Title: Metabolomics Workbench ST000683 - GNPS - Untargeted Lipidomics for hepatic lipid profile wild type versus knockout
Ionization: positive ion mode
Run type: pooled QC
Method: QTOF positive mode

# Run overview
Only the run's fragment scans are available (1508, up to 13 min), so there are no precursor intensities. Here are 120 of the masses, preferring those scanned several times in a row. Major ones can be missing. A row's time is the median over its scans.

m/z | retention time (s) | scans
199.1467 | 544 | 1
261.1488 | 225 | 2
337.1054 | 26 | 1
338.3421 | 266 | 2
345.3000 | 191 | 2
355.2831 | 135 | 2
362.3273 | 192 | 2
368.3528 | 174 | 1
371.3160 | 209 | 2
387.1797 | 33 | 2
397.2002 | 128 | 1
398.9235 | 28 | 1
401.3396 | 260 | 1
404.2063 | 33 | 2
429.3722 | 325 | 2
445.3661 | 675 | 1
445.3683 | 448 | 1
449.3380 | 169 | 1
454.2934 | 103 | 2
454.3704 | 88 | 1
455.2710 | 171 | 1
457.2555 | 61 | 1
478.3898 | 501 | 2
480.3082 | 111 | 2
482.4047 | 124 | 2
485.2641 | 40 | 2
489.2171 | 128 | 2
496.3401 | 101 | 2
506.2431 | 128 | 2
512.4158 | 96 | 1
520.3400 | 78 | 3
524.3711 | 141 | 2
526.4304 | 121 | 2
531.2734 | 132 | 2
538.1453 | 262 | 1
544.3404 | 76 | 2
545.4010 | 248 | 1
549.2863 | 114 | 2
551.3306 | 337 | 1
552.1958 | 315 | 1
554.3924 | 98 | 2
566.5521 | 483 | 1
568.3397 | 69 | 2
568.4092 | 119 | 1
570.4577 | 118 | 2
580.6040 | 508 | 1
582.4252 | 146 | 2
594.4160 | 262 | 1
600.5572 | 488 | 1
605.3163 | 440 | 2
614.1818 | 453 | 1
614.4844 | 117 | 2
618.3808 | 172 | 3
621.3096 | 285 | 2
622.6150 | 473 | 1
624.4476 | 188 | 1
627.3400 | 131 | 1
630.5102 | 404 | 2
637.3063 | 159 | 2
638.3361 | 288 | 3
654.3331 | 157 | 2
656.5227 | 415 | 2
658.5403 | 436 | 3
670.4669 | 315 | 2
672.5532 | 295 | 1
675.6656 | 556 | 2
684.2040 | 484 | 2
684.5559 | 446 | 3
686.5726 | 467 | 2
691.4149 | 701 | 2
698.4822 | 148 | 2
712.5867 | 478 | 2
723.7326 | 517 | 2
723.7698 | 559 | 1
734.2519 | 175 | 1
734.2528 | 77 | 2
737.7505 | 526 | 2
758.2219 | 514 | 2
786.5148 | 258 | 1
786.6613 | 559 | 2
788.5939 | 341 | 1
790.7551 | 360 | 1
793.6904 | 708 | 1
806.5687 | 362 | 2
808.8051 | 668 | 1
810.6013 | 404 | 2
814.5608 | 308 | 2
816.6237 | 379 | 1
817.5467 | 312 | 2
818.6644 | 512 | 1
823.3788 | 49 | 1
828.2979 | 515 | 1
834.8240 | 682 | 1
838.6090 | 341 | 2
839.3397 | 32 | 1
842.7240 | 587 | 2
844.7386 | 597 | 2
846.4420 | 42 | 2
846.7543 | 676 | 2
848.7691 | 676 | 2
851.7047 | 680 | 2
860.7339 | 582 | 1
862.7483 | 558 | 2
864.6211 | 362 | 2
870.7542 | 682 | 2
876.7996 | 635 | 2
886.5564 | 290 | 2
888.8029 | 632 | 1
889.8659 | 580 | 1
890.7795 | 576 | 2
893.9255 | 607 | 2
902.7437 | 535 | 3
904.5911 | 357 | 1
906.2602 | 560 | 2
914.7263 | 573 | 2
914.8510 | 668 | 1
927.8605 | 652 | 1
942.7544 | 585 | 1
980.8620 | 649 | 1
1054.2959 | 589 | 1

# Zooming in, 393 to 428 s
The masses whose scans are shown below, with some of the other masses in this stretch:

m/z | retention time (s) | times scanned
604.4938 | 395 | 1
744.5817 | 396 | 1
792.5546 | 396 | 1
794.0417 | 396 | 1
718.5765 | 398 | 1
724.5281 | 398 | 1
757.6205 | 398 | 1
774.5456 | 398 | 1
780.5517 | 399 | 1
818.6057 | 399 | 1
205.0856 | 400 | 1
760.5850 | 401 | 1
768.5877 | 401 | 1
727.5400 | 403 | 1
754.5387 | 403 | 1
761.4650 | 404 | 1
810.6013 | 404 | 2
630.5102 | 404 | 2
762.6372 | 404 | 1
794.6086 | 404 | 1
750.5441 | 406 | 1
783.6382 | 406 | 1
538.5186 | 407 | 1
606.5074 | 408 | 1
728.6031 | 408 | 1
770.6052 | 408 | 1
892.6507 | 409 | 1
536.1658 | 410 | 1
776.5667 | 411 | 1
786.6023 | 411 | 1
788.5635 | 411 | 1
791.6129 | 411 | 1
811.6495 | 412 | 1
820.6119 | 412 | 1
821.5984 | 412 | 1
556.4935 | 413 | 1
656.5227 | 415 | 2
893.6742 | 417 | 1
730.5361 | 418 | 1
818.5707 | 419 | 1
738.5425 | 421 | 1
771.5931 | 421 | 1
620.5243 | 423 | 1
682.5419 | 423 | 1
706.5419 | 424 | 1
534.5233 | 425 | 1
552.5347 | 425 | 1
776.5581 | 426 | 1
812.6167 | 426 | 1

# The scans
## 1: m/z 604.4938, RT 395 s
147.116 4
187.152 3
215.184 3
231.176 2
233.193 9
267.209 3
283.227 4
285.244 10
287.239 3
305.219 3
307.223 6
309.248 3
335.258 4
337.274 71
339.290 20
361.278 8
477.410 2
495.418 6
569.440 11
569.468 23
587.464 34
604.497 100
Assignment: Best ion formula, uncertain: C37H66NO5+.
Fragment ions:
283.227 C17H31O3+
335.258 C21H35O3+
337.274 C21H37O3+
339.290 C21H39O3+
495.418 C34H55O2+
587.464 C37H63O5+ (loss of NH3)
604.497 precursor

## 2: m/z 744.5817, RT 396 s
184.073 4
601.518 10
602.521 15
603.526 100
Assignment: Best ion formula, uncertain: C42H81NO7P+. The selected precursor is its M+2 isotope peak.

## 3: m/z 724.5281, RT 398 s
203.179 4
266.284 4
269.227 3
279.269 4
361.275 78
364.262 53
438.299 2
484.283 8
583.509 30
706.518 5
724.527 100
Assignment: Tentatively the lipid PE O-36:5 (C41H74NO7P, [M+H]+).
Fragment ions:
203.179 C15H23+
266.284 C18H36N+
269.227 C20H29+
279.269 C19H35O+
361.275 C23H37O3+
484.283 C25H43NO6P+
583.509 C39H67O3+
706.518 C41H73NO6P+ (loss of H2O)
724.527 precursor

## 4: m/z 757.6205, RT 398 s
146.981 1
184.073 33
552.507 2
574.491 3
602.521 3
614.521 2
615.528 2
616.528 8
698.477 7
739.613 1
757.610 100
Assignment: Likely the lipid SM 38:2;O2 (C43H85N2O6P, [M+H]+).
Fragment ions:
184.073 C5H15NO4P+
739.613 C43H84N2O5P+ (loss of H2O)

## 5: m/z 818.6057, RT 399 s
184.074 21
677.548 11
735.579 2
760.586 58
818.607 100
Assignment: Best ion formula, uncertain: C48H85NO7P+.

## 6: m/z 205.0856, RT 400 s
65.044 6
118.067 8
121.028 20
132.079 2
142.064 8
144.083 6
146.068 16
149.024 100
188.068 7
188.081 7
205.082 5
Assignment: Likely Monobutyl phthalate, CCCCOC(=O)c1ccccc1C(=O)O or a close isomer (C12H14O4, [M+H-H2O]+).
Structure candidates for C12H14O4 [M+H-H2O]+, most likely first:
Monobutyl phthalate, CCCCOC(=O)c1ccccc1C(=O)O (0.36)
not listed (0.64)
Fragment ions:
121.028 C7H5O2+ (loss of C5H8O)
149.024 C8H5O3+ (loss of C4H8)

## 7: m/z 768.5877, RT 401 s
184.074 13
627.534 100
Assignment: C44H83NO7P+; most likely C44H82NO7P as [M+H]+. No structure assigned.
Fragment ions:
184.074 C5H15NO4P+
627.534 C41H71O4+

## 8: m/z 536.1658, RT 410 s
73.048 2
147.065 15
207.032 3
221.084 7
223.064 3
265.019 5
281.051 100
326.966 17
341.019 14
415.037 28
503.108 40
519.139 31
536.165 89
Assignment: Likely siloxane background ion.

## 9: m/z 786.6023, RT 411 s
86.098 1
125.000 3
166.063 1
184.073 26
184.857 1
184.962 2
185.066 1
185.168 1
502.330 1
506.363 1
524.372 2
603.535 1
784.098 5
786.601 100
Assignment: Fragments are those of a phosphatidylcholine. Mass fits PC 36:2, C44H84NO8P, as [M+H]+.
Fragment ions:
125.000 C2H6O4P+
184.073 C5H15NO4P+
524.372 C26H55NO7P+
786.601 precursor

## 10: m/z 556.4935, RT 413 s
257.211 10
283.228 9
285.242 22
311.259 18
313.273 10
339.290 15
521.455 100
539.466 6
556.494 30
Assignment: diacylglycerol; DG 30:1; C33H62O5; [M+NH4]+.
Fragment ions:
257.211 C15H29O3+
283.228 C17H31O3+
285.242 C17H33O3+
311.259 C19H35O3+
313.273 C19H37O3+
339.290 C21H39O3+
521.455 C33H61O4+ (loss of H2O + NH3)
539.466 C33H63O5+ (loss of NH3)
556.494 precursor

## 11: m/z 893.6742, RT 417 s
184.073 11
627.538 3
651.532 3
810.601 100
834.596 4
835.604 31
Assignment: Best ion formula, uncertain: C51H94N2O8P+.
Fragment ions:
184.073 C5H15NO4P+
810.601 C46H85NO8P+ (loss of C5H9N)
835.604 C48H86NO8P+•

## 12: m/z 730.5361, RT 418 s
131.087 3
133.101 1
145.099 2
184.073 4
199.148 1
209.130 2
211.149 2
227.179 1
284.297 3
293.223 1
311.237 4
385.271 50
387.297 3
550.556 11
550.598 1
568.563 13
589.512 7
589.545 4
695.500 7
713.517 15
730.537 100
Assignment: Best ion formula, uncertain: C47H72NO5+. This scan alone may not settle the call.
Fragment ions:
311.237 C22H31O+
385.271 C25H37O3+
695.500 C47H67O4+ (loss of H2O + NH3)
713.517 C47H69O5+ (loss of NH3)
730.537 precursor

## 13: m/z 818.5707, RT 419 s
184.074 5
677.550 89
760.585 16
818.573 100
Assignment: The ion is C47H81NO8P+.
Fragment ions:
184.074 C5H15NO4P+
677.550 C45H73O4+
818.573 precursor

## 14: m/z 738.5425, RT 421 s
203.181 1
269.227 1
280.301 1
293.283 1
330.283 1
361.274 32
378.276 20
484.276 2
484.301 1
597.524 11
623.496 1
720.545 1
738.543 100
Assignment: C42H77NO7P+; most likely C42H76NO7P as [M+H]+. No structure assigned.
Fragment ions:
293.283 C20H37O+
361.274 C23H37O3+
378.276 C19H41NO4P+
597.524 C40H69O3+
738.543 precursor

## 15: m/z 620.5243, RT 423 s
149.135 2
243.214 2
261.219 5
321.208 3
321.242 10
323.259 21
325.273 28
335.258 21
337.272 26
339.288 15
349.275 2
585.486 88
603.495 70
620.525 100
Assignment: diacylglycerol; DG 35:4; C38H66O5; [M+NH4]+.
Fragment ions:
321.242 C20H33O3+
323.259 C20H35O3+
325.273 C20H37O3+
335.258 C21H35O3+
337.272 C21H37O3+
339.288 C21H39O3+
585.486 C38H65O4+ (loss of H2O + NH3)
603.495 C38H67O5+ (loss of NH3)
620.525 precursor

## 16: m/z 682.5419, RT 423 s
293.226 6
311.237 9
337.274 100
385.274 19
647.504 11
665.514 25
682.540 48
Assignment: Fragments are those of a diacylglycerol. Mass fits DG 18:2_22:6, C43H68O5, as [M+NH4]+.
Fragment ions:
293.226 C22H29+
311.237 C22H31O+
337.274 C21H37O3+
385.274 C25H37O3+
647.504 C43H67O4+ (loss of H2O + NH3)
665.514 C43H69O5+ (loss of NH3)
682.540 precursor

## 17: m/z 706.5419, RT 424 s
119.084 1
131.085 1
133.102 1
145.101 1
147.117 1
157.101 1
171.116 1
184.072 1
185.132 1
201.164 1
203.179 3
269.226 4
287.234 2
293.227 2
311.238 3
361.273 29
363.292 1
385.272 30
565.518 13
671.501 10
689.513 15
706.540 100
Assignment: Best ion formula, uncertain: C45H72NO5+.
Fragment ions:
133.102 C10H13+
201.164 C15H21+
203.179 C15H23+
269.226 C20H29+
293.227 C22H29+
311.238 C22H31O+
361.273 C23H37O3+
385.272 C25H37O3+
671.501 C45H67O4+ (loss of H2O + NH3)
689.513 C45H69O5+ (loss of NH3)
706.540 precursor

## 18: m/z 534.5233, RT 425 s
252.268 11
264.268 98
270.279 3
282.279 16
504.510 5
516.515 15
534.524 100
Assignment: The ion is C35H68NO2+. Class: Sphingolipids.
Fragment ions:
252.268 C17H34N+
264.268 C18H34N+
282.279 C18H36NO+
516.515 C35H66NO+ (loss of H2O)
534.524 precursor

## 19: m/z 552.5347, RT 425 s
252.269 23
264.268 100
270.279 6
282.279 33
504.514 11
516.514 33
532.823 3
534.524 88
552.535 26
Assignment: [M+H]+ of Cer 18:1;O2/17:0, C35H69NO3 (rule-based lipid annotation).
Fragment ions:
252.269 C17H34N+
264.268 C18H34N+
270.279 C17H36NO+
282.279 C18H36NO+
504.514 C34H66NO+ (loss of CH4O2)
516.514 C35H66NO+ (loss of 2 H2O)
534.524 C35H68NO2+ (loss of H2O)
552.535 precursor

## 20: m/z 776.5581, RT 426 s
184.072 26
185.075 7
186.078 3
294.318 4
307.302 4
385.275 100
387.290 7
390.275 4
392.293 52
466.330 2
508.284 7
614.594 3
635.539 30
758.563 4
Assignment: The ion is C45H79NO7P+. Class: Glycerophospholipids.
Fragment ions:
184.072 C5H15NO4P+
385.275 C25H37O3+
387.290 C25H39O3+
508.284 C27H43NO6P+
635.539 C43H71O3+

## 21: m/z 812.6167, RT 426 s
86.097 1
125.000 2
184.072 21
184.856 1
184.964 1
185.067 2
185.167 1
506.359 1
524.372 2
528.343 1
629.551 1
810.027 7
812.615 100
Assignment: Lipid: PC 38:3 (C46H86NO8P, [M+H]+).
Fragment ions:
86.097 C5H12N+
125.000 C2H6O4P+
524.372 C26H55NO7P+
528.343 C28H51NO6P+
812.615 precursor

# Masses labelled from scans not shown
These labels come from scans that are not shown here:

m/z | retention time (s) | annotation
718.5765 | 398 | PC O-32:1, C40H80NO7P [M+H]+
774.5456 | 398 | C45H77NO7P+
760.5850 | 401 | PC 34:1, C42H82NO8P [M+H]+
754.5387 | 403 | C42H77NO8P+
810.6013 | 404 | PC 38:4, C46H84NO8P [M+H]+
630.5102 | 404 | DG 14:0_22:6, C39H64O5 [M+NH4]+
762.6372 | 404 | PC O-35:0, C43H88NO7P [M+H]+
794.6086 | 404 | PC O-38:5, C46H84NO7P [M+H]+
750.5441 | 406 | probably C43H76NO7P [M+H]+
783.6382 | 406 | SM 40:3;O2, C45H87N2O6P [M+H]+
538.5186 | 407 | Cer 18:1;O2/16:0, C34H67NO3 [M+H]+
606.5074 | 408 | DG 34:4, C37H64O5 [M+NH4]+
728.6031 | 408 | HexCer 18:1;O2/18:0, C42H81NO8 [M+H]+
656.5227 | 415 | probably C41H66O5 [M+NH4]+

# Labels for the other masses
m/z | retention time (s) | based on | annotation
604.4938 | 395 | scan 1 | tentatively C37H66NO5+
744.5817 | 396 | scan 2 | perhaps an isotope peak of C42H81NO7P+
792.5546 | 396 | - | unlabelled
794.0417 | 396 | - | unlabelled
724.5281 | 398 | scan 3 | tentatively PE O-36:5, C41H74NO7P [M+H]+
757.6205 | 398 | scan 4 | likely SM 38:2;O2, C43H85N2O6P [M+H]+
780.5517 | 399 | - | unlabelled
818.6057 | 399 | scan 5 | tentatively C48H85NO7P+
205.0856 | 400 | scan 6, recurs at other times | likely Monobutyl phthalate or an isomer, C12H14O4 [M+H-H2O]+, usually a lab contaminant (perhaps background, or a peak's tail)
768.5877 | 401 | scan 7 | probably C44H82NO7P [M+H]+
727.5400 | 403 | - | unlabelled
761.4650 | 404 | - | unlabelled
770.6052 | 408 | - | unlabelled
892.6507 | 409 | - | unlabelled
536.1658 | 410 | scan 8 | probably a siloxane background ion
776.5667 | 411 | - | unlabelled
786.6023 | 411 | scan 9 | PC 36:2, C44H84NO8P [M+H]+
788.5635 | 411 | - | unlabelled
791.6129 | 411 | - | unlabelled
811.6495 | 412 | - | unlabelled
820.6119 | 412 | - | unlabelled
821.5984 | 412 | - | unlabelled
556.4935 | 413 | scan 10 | DG 30:1, C33H62O5 [M+NH4]+
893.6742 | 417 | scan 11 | tentatively C51H94N2O8P+
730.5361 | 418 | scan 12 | tentatively C47H72NO5+
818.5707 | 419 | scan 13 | C47H81NO8P+
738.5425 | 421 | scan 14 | probably C42H76NO7P [M+H]+
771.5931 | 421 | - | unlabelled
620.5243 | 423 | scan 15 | DG 35:4, C38H66O5 [M+NH4]+
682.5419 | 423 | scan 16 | DG 18:2_22:6, C43H68O5 [M+NH4]+
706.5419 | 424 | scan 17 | tentatively C45H72NO5+
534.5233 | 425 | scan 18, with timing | probably [M+H-H2O]+ of the molecule that gives 552.5347 (Cer 18:1;O2/17:0)
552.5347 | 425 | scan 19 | Cer 18:1;O2/17:0, C35H69NO3 [M+H]+
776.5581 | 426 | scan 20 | C45H79NO7P+
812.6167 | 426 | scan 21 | PC 38:3, C46H86NO8P [M+H]+

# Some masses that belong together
- At 425 s, 2 masses probably come from one molecule, Cer 18:1;O2/17:0 (C35H69NO3): 552.5347 [M+H]+ and 534.5233 [M+H-H2O]+.